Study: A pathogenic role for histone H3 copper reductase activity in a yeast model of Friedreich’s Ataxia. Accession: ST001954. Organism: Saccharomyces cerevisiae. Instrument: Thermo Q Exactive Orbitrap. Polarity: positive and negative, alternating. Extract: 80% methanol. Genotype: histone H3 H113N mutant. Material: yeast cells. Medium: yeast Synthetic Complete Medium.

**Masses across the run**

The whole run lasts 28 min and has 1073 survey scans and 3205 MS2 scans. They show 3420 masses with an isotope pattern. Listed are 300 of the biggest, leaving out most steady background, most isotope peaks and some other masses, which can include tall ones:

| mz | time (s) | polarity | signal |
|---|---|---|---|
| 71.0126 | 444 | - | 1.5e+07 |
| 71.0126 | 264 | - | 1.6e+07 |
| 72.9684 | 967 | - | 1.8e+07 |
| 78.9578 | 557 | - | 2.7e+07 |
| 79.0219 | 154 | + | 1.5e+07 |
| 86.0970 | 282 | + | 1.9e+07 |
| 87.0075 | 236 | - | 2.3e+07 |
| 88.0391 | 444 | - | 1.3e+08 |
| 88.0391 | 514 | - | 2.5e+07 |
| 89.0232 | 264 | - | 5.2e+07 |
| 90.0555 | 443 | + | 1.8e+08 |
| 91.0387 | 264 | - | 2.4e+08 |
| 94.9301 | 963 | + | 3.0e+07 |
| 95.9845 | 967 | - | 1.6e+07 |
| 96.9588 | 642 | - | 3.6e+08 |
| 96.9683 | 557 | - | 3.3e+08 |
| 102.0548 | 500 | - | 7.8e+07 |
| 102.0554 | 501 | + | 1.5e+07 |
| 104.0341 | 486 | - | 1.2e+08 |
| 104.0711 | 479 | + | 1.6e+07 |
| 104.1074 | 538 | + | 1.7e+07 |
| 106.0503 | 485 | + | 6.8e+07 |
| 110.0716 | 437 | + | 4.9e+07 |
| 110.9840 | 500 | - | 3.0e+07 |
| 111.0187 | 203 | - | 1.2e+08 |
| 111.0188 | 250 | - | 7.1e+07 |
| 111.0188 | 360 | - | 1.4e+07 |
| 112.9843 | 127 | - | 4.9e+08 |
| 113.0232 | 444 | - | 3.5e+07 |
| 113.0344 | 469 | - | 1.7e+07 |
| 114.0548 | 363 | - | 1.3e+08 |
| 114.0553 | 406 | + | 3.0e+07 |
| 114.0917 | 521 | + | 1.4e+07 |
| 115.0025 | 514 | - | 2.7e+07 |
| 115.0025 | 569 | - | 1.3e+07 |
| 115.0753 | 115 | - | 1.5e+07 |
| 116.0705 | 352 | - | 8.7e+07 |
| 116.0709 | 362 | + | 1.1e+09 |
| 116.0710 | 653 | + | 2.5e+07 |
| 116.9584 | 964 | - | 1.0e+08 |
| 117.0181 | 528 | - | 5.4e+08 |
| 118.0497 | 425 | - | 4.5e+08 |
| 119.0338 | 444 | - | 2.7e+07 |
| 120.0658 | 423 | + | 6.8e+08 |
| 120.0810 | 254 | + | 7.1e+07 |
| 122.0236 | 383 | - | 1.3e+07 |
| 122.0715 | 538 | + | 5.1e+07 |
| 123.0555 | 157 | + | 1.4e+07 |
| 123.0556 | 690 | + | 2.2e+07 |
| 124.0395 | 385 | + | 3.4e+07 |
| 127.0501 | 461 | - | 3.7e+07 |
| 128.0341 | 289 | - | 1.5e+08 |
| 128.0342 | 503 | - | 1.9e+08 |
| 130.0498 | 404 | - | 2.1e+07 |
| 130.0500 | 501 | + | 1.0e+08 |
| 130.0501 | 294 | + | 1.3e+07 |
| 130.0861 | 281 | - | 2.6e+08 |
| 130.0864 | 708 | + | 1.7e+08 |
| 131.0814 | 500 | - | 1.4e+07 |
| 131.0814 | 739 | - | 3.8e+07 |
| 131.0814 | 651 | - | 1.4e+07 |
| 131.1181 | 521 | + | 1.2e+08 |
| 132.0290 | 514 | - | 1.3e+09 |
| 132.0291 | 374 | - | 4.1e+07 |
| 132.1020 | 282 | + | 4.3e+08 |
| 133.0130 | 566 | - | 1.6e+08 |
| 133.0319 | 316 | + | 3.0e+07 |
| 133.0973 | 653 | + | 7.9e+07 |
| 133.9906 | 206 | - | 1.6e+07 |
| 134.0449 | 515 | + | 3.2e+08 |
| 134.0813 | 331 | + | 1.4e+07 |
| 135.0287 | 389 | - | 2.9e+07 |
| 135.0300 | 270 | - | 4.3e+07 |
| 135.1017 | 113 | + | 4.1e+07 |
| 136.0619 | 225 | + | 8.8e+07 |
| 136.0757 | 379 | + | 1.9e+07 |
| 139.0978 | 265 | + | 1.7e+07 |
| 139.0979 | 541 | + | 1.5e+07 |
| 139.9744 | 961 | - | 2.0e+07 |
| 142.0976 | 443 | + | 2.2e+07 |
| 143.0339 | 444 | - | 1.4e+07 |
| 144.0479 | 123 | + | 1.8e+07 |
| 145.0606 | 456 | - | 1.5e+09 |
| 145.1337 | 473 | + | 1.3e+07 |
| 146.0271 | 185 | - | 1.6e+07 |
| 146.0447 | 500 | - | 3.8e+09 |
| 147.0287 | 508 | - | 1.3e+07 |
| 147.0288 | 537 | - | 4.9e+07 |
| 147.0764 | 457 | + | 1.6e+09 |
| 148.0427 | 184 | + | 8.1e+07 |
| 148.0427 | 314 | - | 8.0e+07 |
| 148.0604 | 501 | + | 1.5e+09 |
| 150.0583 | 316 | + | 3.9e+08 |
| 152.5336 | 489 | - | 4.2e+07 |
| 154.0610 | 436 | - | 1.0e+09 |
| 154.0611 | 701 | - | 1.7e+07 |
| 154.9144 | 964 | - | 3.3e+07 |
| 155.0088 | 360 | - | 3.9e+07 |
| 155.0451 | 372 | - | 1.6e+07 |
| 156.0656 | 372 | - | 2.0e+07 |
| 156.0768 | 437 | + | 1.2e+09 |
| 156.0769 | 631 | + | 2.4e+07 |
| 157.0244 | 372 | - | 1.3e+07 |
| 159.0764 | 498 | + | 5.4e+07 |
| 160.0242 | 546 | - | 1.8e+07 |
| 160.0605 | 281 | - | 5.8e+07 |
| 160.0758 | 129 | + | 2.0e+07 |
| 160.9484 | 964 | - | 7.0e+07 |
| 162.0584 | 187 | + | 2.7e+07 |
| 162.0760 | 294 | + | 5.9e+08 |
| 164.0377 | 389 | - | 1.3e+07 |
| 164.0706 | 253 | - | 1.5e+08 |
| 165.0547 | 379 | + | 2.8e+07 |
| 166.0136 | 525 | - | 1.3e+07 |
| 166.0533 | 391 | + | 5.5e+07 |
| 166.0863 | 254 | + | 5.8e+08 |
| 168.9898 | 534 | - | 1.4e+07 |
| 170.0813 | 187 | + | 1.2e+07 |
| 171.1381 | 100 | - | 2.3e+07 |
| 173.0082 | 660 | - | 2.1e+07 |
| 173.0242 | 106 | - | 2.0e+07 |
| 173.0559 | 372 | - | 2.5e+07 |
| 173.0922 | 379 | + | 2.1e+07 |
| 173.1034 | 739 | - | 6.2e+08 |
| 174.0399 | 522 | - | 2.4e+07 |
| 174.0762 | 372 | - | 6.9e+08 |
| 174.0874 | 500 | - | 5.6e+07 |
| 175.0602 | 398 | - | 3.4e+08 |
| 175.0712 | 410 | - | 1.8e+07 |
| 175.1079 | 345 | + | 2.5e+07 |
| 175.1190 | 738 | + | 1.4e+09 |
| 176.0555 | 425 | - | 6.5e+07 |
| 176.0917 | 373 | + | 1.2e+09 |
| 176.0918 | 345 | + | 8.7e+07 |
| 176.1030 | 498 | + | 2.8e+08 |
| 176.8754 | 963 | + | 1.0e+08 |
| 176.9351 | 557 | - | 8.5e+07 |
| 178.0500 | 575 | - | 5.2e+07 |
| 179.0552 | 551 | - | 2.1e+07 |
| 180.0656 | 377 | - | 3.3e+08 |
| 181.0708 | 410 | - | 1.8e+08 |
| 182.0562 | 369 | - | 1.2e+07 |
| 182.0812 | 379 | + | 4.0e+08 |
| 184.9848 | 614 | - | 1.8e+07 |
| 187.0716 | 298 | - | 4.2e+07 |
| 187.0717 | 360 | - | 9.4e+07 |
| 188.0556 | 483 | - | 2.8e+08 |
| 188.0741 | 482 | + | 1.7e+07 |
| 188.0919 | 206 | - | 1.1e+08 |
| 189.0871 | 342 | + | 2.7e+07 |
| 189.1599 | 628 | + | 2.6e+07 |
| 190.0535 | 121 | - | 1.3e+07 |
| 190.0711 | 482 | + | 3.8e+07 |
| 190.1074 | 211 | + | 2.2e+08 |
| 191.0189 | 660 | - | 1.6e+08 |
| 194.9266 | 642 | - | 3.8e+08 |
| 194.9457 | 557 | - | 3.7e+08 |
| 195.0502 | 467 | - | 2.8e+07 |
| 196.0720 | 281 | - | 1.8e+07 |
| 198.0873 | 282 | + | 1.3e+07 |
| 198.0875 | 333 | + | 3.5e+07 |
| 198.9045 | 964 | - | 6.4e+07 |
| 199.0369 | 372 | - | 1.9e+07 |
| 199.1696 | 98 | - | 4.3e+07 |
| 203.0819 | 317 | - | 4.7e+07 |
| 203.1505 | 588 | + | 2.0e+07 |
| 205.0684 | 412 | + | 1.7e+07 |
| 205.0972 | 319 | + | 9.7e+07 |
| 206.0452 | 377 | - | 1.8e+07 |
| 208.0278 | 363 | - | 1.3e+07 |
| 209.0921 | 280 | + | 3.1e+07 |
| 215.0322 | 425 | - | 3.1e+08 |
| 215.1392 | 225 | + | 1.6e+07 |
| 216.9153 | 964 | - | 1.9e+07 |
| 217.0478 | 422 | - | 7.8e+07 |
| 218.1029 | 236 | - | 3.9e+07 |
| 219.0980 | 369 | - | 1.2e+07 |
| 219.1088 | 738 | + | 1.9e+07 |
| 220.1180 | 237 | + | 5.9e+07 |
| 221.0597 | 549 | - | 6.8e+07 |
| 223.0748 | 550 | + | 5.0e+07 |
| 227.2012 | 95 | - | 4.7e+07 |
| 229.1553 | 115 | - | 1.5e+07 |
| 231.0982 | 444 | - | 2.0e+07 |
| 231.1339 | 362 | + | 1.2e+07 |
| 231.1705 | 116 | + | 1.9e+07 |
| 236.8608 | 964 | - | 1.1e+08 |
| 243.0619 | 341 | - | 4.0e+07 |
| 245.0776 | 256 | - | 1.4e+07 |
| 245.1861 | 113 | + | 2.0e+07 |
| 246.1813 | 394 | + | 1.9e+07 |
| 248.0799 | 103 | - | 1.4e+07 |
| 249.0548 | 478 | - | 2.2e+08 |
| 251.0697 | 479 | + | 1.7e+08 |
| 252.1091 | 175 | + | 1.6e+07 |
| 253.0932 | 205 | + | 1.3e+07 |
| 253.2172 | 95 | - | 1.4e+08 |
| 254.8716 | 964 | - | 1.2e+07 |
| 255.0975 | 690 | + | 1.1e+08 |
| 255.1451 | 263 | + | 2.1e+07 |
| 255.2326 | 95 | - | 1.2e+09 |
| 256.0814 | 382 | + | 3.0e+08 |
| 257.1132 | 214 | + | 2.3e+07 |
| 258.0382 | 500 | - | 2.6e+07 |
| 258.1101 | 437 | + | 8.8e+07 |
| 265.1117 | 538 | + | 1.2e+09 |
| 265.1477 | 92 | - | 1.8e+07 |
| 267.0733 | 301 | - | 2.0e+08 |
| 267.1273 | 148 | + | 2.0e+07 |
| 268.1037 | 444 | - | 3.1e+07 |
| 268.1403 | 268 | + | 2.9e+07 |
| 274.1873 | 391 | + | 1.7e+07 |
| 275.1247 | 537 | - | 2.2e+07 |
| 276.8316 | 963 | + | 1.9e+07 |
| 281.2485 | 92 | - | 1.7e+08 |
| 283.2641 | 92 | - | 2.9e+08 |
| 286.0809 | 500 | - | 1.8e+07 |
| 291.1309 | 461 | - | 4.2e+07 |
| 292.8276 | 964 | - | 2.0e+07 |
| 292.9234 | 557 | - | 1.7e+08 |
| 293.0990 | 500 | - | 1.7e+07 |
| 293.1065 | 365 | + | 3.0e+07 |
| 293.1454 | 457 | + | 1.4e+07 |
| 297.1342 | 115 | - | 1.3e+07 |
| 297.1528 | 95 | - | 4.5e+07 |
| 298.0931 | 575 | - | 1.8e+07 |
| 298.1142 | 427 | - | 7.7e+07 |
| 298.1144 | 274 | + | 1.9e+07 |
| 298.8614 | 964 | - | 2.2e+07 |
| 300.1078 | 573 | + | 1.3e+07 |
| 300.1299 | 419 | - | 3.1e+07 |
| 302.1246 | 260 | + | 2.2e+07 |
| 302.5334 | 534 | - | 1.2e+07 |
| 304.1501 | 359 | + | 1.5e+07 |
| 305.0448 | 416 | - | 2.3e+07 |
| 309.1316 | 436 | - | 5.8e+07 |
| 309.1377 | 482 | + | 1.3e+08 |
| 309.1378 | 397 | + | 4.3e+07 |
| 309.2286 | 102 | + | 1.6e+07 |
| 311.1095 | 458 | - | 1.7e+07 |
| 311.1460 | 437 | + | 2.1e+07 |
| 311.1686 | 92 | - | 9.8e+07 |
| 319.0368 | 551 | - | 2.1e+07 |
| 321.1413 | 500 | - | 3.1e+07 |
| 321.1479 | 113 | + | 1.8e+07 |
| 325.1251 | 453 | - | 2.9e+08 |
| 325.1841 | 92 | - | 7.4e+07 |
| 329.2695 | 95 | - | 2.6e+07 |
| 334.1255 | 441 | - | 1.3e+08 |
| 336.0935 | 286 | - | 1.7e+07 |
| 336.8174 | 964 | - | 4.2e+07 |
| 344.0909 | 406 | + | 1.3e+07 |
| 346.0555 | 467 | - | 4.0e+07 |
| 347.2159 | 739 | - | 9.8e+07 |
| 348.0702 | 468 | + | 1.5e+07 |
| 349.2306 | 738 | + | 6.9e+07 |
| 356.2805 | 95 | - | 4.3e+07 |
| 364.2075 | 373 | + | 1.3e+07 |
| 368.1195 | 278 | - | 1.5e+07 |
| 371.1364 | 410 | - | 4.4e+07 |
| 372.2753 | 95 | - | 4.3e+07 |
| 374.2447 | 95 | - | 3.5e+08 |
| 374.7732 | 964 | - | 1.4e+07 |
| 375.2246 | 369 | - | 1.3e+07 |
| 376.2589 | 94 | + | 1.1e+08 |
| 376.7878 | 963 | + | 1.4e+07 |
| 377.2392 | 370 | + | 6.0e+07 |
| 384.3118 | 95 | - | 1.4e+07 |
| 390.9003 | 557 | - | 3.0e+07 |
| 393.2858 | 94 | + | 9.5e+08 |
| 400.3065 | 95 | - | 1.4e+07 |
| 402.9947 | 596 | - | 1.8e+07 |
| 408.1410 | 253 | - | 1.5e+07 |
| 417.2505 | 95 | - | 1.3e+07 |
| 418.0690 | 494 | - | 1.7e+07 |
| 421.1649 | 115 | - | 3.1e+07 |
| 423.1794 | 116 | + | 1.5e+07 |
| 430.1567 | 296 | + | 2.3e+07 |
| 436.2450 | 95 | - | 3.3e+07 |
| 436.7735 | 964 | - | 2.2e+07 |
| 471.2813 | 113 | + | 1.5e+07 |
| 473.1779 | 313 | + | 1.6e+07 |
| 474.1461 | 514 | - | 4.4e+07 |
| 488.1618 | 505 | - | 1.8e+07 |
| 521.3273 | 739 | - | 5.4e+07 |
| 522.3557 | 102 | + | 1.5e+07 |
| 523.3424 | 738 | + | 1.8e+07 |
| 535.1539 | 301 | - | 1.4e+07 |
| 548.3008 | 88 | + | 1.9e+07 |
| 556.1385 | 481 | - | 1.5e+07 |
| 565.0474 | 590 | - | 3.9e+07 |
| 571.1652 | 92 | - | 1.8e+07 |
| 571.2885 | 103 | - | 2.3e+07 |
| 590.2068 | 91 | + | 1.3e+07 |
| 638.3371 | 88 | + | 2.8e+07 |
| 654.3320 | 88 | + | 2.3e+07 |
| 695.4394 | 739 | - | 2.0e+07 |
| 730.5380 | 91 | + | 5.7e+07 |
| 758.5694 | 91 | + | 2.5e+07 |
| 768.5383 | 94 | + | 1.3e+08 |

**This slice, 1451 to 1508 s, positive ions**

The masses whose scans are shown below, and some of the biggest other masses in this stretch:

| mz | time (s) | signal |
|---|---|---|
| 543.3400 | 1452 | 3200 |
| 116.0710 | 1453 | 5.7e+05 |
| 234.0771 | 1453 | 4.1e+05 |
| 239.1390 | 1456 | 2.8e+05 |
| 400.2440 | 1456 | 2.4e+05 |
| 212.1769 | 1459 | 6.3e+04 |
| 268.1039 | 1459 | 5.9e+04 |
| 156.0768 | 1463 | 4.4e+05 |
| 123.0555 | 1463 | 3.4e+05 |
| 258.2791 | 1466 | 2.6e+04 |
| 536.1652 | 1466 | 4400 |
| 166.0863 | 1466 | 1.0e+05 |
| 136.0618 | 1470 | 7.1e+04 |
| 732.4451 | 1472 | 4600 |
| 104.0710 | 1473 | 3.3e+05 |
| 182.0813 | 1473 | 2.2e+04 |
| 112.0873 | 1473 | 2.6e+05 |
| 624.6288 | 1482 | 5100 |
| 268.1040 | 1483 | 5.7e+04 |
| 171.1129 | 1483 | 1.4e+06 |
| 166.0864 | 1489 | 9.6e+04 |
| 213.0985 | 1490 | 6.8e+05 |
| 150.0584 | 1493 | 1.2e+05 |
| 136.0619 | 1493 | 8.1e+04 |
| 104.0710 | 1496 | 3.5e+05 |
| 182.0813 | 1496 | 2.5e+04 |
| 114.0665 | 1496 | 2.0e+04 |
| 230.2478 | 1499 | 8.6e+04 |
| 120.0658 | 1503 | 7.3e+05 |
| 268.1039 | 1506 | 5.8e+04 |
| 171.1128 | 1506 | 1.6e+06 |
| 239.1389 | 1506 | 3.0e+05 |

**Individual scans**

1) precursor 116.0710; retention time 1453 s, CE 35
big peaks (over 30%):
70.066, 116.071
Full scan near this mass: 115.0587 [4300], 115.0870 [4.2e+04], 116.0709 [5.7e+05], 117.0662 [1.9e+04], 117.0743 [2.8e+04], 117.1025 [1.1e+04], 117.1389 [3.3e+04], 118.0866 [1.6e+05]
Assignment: [M+H]+ of C5H9NO2, probably Proline, O=C(O)C1CCCN1. Class: Carboxylic acids and derivatives. A better scan would help confirm this.
Ranked candidates for C5H9NO2 [M+H]+:
- 0.85 Proline, O=C(O)C1CCCN1
- 0.15 none of these
Fragment ions:
- 116.071: C5H10NO2+ (precursor)
- 70.066: C4H8N+ pyrrolinium (proline/pyrrolidine immonium)

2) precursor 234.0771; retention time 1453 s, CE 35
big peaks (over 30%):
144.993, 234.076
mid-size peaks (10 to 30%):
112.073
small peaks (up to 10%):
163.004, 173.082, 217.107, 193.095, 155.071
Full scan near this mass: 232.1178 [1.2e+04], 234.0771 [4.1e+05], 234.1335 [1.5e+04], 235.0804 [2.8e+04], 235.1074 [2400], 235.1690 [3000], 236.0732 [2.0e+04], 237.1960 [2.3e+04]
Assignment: Ion C7H17NNaO4S+, likely [M+Na]+ of C7H17NO4S; structure open. Class: Organic sulfonic acids and derivatives.
Ranked candidates for C7H17NO4S [M+Na]+:
- 0.35 C[N+](C)(CCO)CCCS(=O)(=O)[O-]
- 0.65 none of these
Fragment ions:
- 234.076: C7H17NNaO4S+ (precursor)
- 163.004: C3H8NaO4S+ (loss of C4H9N)
- 144.993: C3H6NaO3S+ (loss of C4H11NO)
- 112.073: C4H11NNaO+

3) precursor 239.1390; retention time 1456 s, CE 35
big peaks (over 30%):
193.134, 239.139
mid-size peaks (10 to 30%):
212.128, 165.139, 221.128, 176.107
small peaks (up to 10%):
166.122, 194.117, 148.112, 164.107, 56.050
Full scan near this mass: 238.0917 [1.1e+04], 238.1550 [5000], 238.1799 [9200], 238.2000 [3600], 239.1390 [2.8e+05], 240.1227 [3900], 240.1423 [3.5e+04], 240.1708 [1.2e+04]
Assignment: Ion formula C12H19N2O3+; adduct and structure open. Class: Carboxylic acids and derivatives.
Ranked candidates for C12H18N2O3 [M+H]+:
- 0.04 O=C(O)C1C2CNCC(C2)C2CCCC(=O)N21
- 0.04 2-amino-6-(2-formyl-5-methylpyrrol-1-yl)hexanoic acid, Cc1ccc(C=O)n1CCCCC(N)C(=O)O (in silico)
- 0.03 O=C(O)C1CC2(CN1)CC1(CCCC1)NC2=O
- 0.89 none of these
Fragment ions:
- 239.139: C12H19N2O3+ (precursor)
- 221.128: C12H17N2O2+ (loss of H2O)
- 212.128: C11H18NO3+ (loss of HCN)
- 194.117: C11H16NO2+ (loss of CH3NO)
- 193.134: C11H17N2O+ (loss of CH2O2)
- 176.107: C11H14NO+ (loss of CH5NO2)
- 166.122: C10H16NO+ (loss of C2H3NO2)
- 165.139: C10H17N2+ (loss of C2H2O3)
- 148.112: C10H14N+ (loss of C2H5NO3)

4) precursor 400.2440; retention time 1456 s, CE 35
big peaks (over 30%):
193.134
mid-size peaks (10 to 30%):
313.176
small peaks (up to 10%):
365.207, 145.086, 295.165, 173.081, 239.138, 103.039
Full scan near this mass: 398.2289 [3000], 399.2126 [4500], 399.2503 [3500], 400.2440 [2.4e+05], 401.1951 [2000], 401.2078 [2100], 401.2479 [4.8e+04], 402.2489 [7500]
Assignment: Ranked ion formulas (unconfirmed): C19H34N3O6+ 0.89. The first would be C19H33N3O6 as [M+H]+. Under C19H34N3O6+: fragments: 365.207 C19H29N2O5+, 313.176 C15H25N2O5+, 295.165 C15H23N2O4+, 193.134 C11H17N2O+, 145.086 C7H13O3+. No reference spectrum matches.

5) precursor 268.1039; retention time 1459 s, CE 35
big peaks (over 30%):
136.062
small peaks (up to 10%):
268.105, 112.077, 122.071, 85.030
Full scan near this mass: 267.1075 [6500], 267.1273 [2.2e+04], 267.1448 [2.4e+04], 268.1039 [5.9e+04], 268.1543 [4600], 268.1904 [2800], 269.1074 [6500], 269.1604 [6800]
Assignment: [M+H]+ of C10H13N5O4, probably Adenosine, Nc1ncnc2c1ncn2C1OC(CO)C(O)C1O.
Ranked candidates for C10H13N5O4 [M+H]+:
- 0.84 Adenosine, Nc1ncnc2c1ncn2C1OC(CO)C(O)C1O
- 0.16 none of these
Fragment ions:
- 268.105: C10H14N5O4+ (precursor)
- 136.062: C5H6N5+ protonated adenine

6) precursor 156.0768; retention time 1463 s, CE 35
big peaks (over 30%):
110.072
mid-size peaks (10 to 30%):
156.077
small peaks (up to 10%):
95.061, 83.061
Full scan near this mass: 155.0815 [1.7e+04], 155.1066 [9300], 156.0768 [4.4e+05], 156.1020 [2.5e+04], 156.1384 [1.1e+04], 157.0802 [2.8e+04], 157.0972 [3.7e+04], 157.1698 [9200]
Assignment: [M+H]+ of C6H9N3O2; probably histidine, NC(Cc1c[nH]cn1)C(=O)O or a near isomer.
Ranked candidates for C6H9N3O2 [M+H]+:
- 0.49 histidine, NC(Cc1c[nH]cn1)C(=O)O
- 0.51 none of these
Fragment ions:
- 156.077: C6H10N3O2+ (precursor)
- 110.072: C5H8N3+ (loss of CH2O2)
- 95.061: C5H7N2+ (loss of CH3NO2)

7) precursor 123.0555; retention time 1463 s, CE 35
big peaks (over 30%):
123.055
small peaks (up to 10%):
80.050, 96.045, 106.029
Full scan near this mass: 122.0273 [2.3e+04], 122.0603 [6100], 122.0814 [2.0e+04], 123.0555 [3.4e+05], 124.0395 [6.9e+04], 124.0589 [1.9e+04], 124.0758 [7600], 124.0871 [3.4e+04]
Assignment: Tentatively Nicotinamide, NC(=O)c1cccnc1 (C6H6N2O, [M+H]+). Class: Pyridines and derivatives.
Ranked candidates for C6H6N2O [M+H]+:
- 0.65 Nicotinamide, NC(=O)c1cccnc1
- 0.35 none of these
Fragment ions:
- 123.055: C6H7N2O+ (precursor)
- 106.029: C6H4NO+ (loss of NH3)
- 96.045: C5H6NO+ (loss of HCN)
- 80.050: C5H6N+ (loss of HNCO)

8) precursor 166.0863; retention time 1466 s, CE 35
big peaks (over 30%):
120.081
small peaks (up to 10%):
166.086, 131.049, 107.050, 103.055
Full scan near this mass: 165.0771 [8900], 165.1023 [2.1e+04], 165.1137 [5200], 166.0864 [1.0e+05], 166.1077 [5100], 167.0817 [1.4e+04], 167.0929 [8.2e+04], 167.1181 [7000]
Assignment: [M+H]+ of C9H11NO2; probably Phenylalanine, NC(Cc1ccccc1)C(=O)O or a near isomer. Class: Carboxylic acids and derivatives.
Ranked candidates for C9H11NO2 [M+H]+:
- 0.47 Phenylalanine, NC(Cc1ccccc1)C(=O)O
- 0.53 none of these
Fragment ions:
- 166.086: C9H12NO2+ (precursor)
- 131.049: C9H7O+ (loss of H2O + NH3)
- 120.081: C8H10N+ (loss of CH2O2)

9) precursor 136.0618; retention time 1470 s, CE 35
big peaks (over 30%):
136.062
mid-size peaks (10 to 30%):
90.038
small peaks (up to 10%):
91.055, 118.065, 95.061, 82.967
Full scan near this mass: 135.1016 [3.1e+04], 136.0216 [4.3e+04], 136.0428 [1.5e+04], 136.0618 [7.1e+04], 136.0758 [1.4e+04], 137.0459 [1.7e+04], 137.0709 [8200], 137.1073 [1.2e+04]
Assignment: Best ion formula, uncertain: C5H6N5+. The spectrum may be mixed.

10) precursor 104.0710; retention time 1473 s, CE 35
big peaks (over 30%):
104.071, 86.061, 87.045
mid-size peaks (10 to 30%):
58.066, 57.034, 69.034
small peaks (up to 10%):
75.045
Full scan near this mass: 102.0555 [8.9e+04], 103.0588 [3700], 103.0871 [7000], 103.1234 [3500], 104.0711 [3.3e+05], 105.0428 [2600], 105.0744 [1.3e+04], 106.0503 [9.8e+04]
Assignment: Tentatively 3-aminoisobutanoic acid, CC(CN)C(=O)O or a related isomer (C4H9NO2, [M+H]+).
Ranked candidates for C4H9NO2 [M+H]+:
- 0.39 3-aminoisobutanoic acid, CC(CN)C(=O)O
- 0.61 none of these
Fragment ions:
- 104.071: C4H10NO2+ (precursor)
- 87.045: C4H7O2+ (loss of NH3)
- 86.061: C4H8NO+ (loss of H2O)
- 69.034: C4H5O+ (loss of H2O + NH3)
- 58.066: C3H8N+ (loss of CH2O2)
- 57.034: C3H5O+ (loss of CH5NO)

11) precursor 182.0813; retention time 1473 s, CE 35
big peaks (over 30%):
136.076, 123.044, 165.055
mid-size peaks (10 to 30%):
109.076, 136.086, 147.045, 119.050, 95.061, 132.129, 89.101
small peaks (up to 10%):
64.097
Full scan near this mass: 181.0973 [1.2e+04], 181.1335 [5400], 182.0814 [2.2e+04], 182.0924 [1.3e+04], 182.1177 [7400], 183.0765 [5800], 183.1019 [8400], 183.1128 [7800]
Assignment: [M+H]+ of C9H11NO3, probably Tyrosine, NC(Cc1ccc(O)cc1)C(=O)O. Class: Carboxylic acids and derivatives. The spectrum may be mixed.
Ranked candidates for C9H11NO3 [M+H]+:
- 0.90 Tyrosine, NC(Cc1ccc(O)cc1)C(=O)O
- 0.10 none of these
Fragment ions:
- 165.055: C9H9O3+ (loss of NH3)
- 147.045: C9H7O2+ (loss of H2O + NH3)
- 136.076: C8H10NO+ tyrosine immonium
- 123.044: C7H7O2+ (loss of C2H5NO)
- 119.050: C8H7O+ (loss of CH5NO2)

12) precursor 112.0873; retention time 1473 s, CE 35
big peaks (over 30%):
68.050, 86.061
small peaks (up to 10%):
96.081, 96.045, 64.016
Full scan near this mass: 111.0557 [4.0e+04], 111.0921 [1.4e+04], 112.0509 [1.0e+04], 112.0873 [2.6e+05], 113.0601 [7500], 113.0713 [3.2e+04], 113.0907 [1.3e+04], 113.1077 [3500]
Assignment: Ion C5H10N3+, likely [M+H]+ of C5H9N3; structure open.
Ranked candidates for C5H9N3 [M+H]+:
- 0.24 Histamine, NCCc1c[nH]cn1
- 0.76 none of these
Fragment ions:
- 68.050: C4H6N+ (loss of CH4N2)

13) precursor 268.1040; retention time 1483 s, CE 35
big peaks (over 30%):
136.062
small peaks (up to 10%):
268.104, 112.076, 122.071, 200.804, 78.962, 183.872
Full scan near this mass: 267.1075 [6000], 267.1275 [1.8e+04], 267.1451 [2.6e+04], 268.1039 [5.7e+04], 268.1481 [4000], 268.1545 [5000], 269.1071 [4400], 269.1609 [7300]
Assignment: Ion formula C10H14N5O4+; adduct and structure open.
Fragment ions:
- 268.104: C10H14N5O4+ (precursor)
- 136.062: C5H6N5+

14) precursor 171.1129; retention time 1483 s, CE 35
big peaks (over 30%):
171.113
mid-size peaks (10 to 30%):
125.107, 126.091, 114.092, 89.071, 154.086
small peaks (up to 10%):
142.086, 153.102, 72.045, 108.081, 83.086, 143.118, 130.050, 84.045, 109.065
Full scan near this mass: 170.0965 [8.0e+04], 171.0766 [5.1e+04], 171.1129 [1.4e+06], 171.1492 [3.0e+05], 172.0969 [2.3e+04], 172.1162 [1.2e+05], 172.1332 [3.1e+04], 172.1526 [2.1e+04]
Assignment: Ion formula C8H15N2O2+; adduct and structure open.
Fragment ions:
- 171.113: C8H15N2O2+ (precursor)
- 154.086: C8H12NO2+ (loss of NH3)
- 153.102: C8H13N2O+ (loss of H2O)
- 143.118: C7H15N2O+ (loss of CO)
- 142.086: C7H12NO2+ (loss of CH3N)
- 126.091: C7H12NO+ (loss of CH3NO)
- 125.107: C7H13N2+ (loss of CH2O2)
- 114.092: C6H12NO+ (loss of C2H3NO)
- 108.081: C7H10N+ (loss of CH5NO2)
- 89.071: C3H9N2O+ (loss of C5H6O)
- 84.045: C4H6NO+ (loss of C4H9NO)
- 83.086: C6H11+ (loss of C2H4N2O2)
- 72.045: C3H6NO+ (loss of C5H9NO)

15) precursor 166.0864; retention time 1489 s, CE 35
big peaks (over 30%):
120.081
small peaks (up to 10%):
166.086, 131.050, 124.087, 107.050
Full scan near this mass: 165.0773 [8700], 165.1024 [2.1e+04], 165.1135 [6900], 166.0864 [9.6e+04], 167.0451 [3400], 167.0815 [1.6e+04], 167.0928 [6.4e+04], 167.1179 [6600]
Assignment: [M+H]+ of C9H11NO2; probably Phenylalanine, NC(Cc1ccccc1)C(=O)O or a near isomer. Class: Carboxylic acids and derivatives.
Ranked candidates for C9H11NO2 [M+H]+:
- 0.46 Phenylalanine, NC(Cc1ccccc1)C(=O)O
- 0.54 none of these
Fragment ions:
- 166.086: C9H12NO2+ (precursor)
- 120.081: C8H10N+ (loss of CH2O2)

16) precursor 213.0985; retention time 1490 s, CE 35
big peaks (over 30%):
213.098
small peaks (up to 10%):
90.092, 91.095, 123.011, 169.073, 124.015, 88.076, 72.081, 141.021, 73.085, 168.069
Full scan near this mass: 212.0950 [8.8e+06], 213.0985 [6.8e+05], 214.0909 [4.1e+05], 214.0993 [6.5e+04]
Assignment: Ion formula C7H18NO4S+; adduct and structure open. Class: Organic sulfonic acids and derivatives. The selected precursor is its M+1 isotope peak.

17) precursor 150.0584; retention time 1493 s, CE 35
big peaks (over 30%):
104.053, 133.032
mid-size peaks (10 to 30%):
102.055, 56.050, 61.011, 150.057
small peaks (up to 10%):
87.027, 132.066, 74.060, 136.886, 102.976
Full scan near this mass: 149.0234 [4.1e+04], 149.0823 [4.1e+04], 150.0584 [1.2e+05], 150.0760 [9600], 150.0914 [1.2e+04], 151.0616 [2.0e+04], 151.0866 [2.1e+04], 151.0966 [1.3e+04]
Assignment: Neutral formula C5H11NO2S ([M+H]+); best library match Methionine, SMILES CSCCC(N)C(=O)O.
Fragment ions:
- 150.057: C5H12NO2S+ (precursor)
- 133.032: C5H9O2S+ (loss of NH3)
- 104.053: C4H10NS+ (loss of CH2O2)
- 102.055: C4H8NO2+ (loss of CH4S)
- 87.027: C4H7S+ (loss of CH5NO2)
- 74.060: C3H8NO+ (loss of C2H4OS)
- 61.011: C2H5S+ (loss of C3H7NO2)
- 56.050: C3H6N+ (loss of C2H6O2S)

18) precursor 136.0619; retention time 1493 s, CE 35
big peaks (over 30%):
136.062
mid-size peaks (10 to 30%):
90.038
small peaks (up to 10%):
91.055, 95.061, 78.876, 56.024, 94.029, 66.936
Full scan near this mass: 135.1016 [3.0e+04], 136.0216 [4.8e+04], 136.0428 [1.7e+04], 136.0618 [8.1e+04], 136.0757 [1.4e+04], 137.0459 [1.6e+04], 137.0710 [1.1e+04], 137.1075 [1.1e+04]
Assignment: Best ion formula, uncertain: C5H6N5+. The spectrum may be mixed.

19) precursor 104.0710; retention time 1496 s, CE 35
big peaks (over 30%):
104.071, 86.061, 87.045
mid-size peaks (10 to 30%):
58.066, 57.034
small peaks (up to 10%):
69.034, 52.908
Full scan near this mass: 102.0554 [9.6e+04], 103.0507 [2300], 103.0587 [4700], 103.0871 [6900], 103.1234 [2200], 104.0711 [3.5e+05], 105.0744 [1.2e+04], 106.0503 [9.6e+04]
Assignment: Ion C4H10NO2+, likely [M+H]+ of C4H9NO2; structure open.
Ranked candidates for C4H9NO2 [M+H]+:
- 0.36 gamma-Aminobutyric acid, NCCCC(=O)O
- 0.64 none of these
Fragment ions:
- 104.071: C4H10NO2+ (precursor)
- 87.045: C4H7O2+ (loss of NH3)
- 86.061: C4H8NO+ (loss of H2O)
- 69.034: C4H5O+ (loss of H2O + NH3)
- 58.066: C3H8N+ (loss of CH2O2)
- 57.034: C3H5O+ (loss of CH5NO)

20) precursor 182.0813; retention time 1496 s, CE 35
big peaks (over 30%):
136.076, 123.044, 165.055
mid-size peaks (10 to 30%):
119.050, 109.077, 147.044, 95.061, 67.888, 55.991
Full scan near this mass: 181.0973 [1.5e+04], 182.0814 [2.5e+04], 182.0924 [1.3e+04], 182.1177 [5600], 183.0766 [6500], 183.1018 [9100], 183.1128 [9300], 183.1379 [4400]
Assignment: [M+H]+ of C9H11NO3; probably Tyrosine, NC(Cc1ccc(O)cc1)C(=O)O or a near isomer.
Ranked candidates for C9H11NO3 [M+H]+:
- 0.44 Tyrosine, NC(Cc1ccc(O)cc1)C(=O)O
- 0.56 none of these
Fragment ions:
- 165.055: C9H9O3+ (loss of NH3)
- 147.044: C9H7O2+ (loss of H2O + NH3)
- 136.076: C8H10NO+ (loss of CH2O2)
- 123.044: C7H7O2+ (loss of C2H5NO)
- 119.050: C8H7O+ (loss of CH5NO2)

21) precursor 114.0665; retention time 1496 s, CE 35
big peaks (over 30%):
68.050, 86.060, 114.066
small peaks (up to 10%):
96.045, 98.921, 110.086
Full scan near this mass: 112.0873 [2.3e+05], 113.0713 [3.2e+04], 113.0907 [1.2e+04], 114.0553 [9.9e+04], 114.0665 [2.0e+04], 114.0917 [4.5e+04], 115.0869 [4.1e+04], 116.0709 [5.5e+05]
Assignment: Ion C4H8N3O+, likely [M+H]+ of C4H7N3O; structure open. The spectrum may be mixed.

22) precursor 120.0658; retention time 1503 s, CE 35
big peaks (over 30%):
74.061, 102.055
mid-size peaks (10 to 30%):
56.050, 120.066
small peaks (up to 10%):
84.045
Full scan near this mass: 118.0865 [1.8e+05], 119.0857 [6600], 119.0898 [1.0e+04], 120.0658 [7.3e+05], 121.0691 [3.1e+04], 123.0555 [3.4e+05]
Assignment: Ion C4H10NO3+, likely [M+H]+ of C4H9NO3; structure open.
Fragment ions:
- 120.066: C4H10NO3+ (precursor)
- 102.055: C4H8NO2+ (loss of H2O)
- 74.061: C3H8NO+ (loss of CH2O2)
- 56.050: C3H6N+ (loss of CH2O2 + H2O)

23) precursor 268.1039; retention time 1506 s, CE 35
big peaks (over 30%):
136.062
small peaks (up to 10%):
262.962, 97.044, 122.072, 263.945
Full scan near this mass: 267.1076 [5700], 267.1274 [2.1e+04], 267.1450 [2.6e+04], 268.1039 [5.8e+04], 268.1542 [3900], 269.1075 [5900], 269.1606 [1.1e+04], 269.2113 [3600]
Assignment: Ion formula C10H14N5O4+; adduct and structure open.
Ranked candidates for C10H13N5O4 [M+H]+:
- 0.26 Adenosine, Nc1ncnc2c1ncn2C1OC(CO)C(O)C1O
- 0.06 2-(hydroxymethyl)-5-(2-imino-1H-purin-9-yl)oxolane-3,4-diol, N=c1nc2c(c[nH]1)ncn2C1OC(CO)C(O)C1O
- 0.68 none of these
Fragment ions:
- 136.062: C5H6N5+

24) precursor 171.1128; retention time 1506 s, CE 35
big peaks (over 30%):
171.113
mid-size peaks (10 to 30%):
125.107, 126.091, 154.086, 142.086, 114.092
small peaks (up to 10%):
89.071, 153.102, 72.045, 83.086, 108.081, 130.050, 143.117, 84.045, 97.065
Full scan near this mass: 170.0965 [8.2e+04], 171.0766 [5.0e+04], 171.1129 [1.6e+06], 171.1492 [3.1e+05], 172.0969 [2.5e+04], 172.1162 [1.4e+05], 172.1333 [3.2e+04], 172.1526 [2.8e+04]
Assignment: Ion formula C8H15N2O2+; adduct and structure open.
Fragment ions:
- 171.113: C8H15N2O2+ (precursor)
- 154.086: C8H12NO2+ (loss of NH3)
- 153.102: C8H13N2O+ (loss of H2O)
- 143.117: C7H15N2O+ (loss of CO)
- 142.086: C7H12NO2+ (loss of CH3N)
- 126.091: C7H12NO+ (loss of CH3NO)
- 125.107: C7H13N2+ (loss of CH2O2)
- 114.092: C6H12NO+ (loss of C2H3NO)
- 108.081: C7H10N+ (loss of CH5NO2)
- 89.071: C3H9N2O+ (loss of C5H6O)
- 84.045: C4H6NO+ (loss of C4H9NO)
- 83.086: C6H11+ (loss of C2H4N2O2)
- 72.045: C3H6NO+ (loss of C5H9NO)

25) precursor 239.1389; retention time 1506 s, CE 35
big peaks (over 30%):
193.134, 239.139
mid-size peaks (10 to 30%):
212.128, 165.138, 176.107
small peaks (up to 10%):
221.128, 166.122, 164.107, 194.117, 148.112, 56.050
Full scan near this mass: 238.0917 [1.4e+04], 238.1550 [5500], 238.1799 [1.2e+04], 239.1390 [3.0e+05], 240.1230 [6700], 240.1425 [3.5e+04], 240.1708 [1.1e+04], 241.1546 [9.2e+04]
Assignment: Ion formula C12H19N2O3+; adduct and structure open. Class: Carboxylic acids and derivatives.
Ranked candidates for C12H18N2O3 [M+H]+:
- 0.04 O=C(O)C1C2CNCC(C2)C2CCCC(=O)N21
- 0.04 2-amino-6-(2-formyl-5-methylpyrrol-1-yl)hexanoic acid, Cc1ccc(C=O)n1CCCCC(N)C(=O)O (in silico)
- 0.03 O=C(O)C1CC2(CN1)CC1(CCCC1)NC2=O
- 0.89 none of these
Fragment ions:
- 239.139: C12H19N2O3+ (precursor)
- 221.128: C12H17N2O2+ (loss of H2O)
- 212.128: C11H18NO3+ (loss of HCN)
- 194.117: C11H16NO2+ (loss of CH3NO)
- 193.134: C11H17N2O+ (loss of CH2O2)
- 176.107: C11H14NO+ (loss of CH5NO2)
- 166.122: C10H16NO+ (loss of C2H3NO2)
- 165.138: C10H17N2+ (loss of C2H2O3)
- 164.107: C10H14NO+ (loss of C2H5NO2)
- 148.112: C10H14N+ (loss of C2H5NO3)

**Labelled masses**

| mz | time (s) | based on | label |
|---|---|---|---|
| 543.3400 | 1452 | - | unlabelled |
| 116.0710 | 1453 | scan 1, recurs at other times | likely Proline, C5H9NO2 [M+H]+ (perhaps background, or a peak's tail) |
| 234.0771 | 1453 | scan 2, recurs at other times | probably C7H17NO4S [M+Na]+ (perhaps background, or a peak's tail) |
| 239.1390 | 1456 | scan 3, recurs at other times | C12H19N2O3+ (perhaps background, or a peak's tail) |
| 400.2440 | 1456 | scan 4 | unlabelled |
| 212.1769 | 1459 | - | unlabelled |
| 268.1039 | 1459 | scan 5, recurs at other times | likely Adenosine, C10H13N5O4 [M+H]+ (perhaps background, or a peak's tail) |
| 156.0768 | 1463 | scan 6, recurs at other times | likely histidine or an isomer, C6H9N3O2 [M+H]+ (perhaps background, or a peak's tail) |
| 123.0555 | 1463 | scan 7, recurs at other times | tentatively Nicotinamide, C6H6N2O [M+H]+ (perhaps background, or a peak's tail) |
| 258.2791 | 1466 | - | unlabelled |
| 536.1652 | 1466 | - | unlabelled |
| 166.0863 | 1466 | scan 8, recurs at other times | likely Phenylalanine or an isomer, C9H11NO2 [M+H]+ (perhaps background, or a peak's tail) |
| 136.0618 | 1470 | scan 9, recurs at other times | tentatively C5H6N5+ (the spectrum may be mixed) (perhaps background, or a peak's tail) |
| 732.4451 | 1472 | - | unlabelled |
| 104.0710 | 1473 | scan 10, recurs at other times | tentatively 3-aminoisobutanoic acid or an isomer, C4H9NO2 [M+H]+ (perhaps background, or a peak's tail) |
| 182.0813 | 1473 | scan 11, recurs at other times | likely Tyrosine, C9H11NO3 [M+H]+ (the spectrum may be mixed) (perhaps background, or a peak's tail) |
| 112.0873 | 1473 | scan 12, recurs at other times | probably C5H9N3 [M+H]+ (perhaps background, or a peak's tail) |
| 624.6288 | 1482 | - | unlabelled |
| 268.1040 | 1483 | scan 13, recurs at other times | C10H14N5O4+ (perhaps background, or a peak's tail) |
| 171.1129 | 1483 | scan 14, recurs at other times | C8H15N2O2+ (perhaps background, or a peak's tail) |
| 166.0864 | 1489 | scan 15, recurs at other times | likely Phenylalanine or an isomer, C9H11NO2 [M+H]+ (perhaps background, or a peak's tail) |
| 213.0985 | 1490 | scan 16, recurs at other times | perhaps an isotope peak of C7H18NO4S+ (perhaps background, or a peak's tail) |
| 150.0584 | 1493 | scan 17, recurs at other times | putatively Methionine, C5H11NO2S [M+H]+ (perhaps background, or a peak's tail) |
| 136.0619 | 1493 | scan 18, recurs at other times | tentatively C5H6N5+ (the spectrum may be mixed) (perhaps background, or a peak's tail) |
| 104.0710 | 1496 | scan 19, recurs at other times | probably C4H9NO2 [M+H]+ (perhaps background, or a peak's tail) |
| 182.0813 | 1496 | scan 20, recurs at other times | likely Tyrosine or an isomer, C9H11NO3 [M+H]+ (perhaps background, or a peak's tail) |
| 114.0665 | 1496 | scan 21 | probably C4H7N3O [M+H]+ (the spectrum may be mixed) |
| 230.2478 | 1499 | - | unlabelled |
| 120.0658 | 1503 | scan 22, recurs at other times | probably C4H9NO3 [M+H]+ (perhaps background, or a peak's tail) |
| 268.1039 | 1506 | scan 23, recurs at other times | C10H14N5O4+ (perhaps background, or a peak's tail) |
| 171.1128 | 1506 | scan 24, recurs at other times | C8H15N2O2+ (perhaps background, or a peak's tail) |
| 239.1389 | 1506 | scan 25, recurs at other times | C12H19N2O3+ (perhaps background, or a peak's tail) |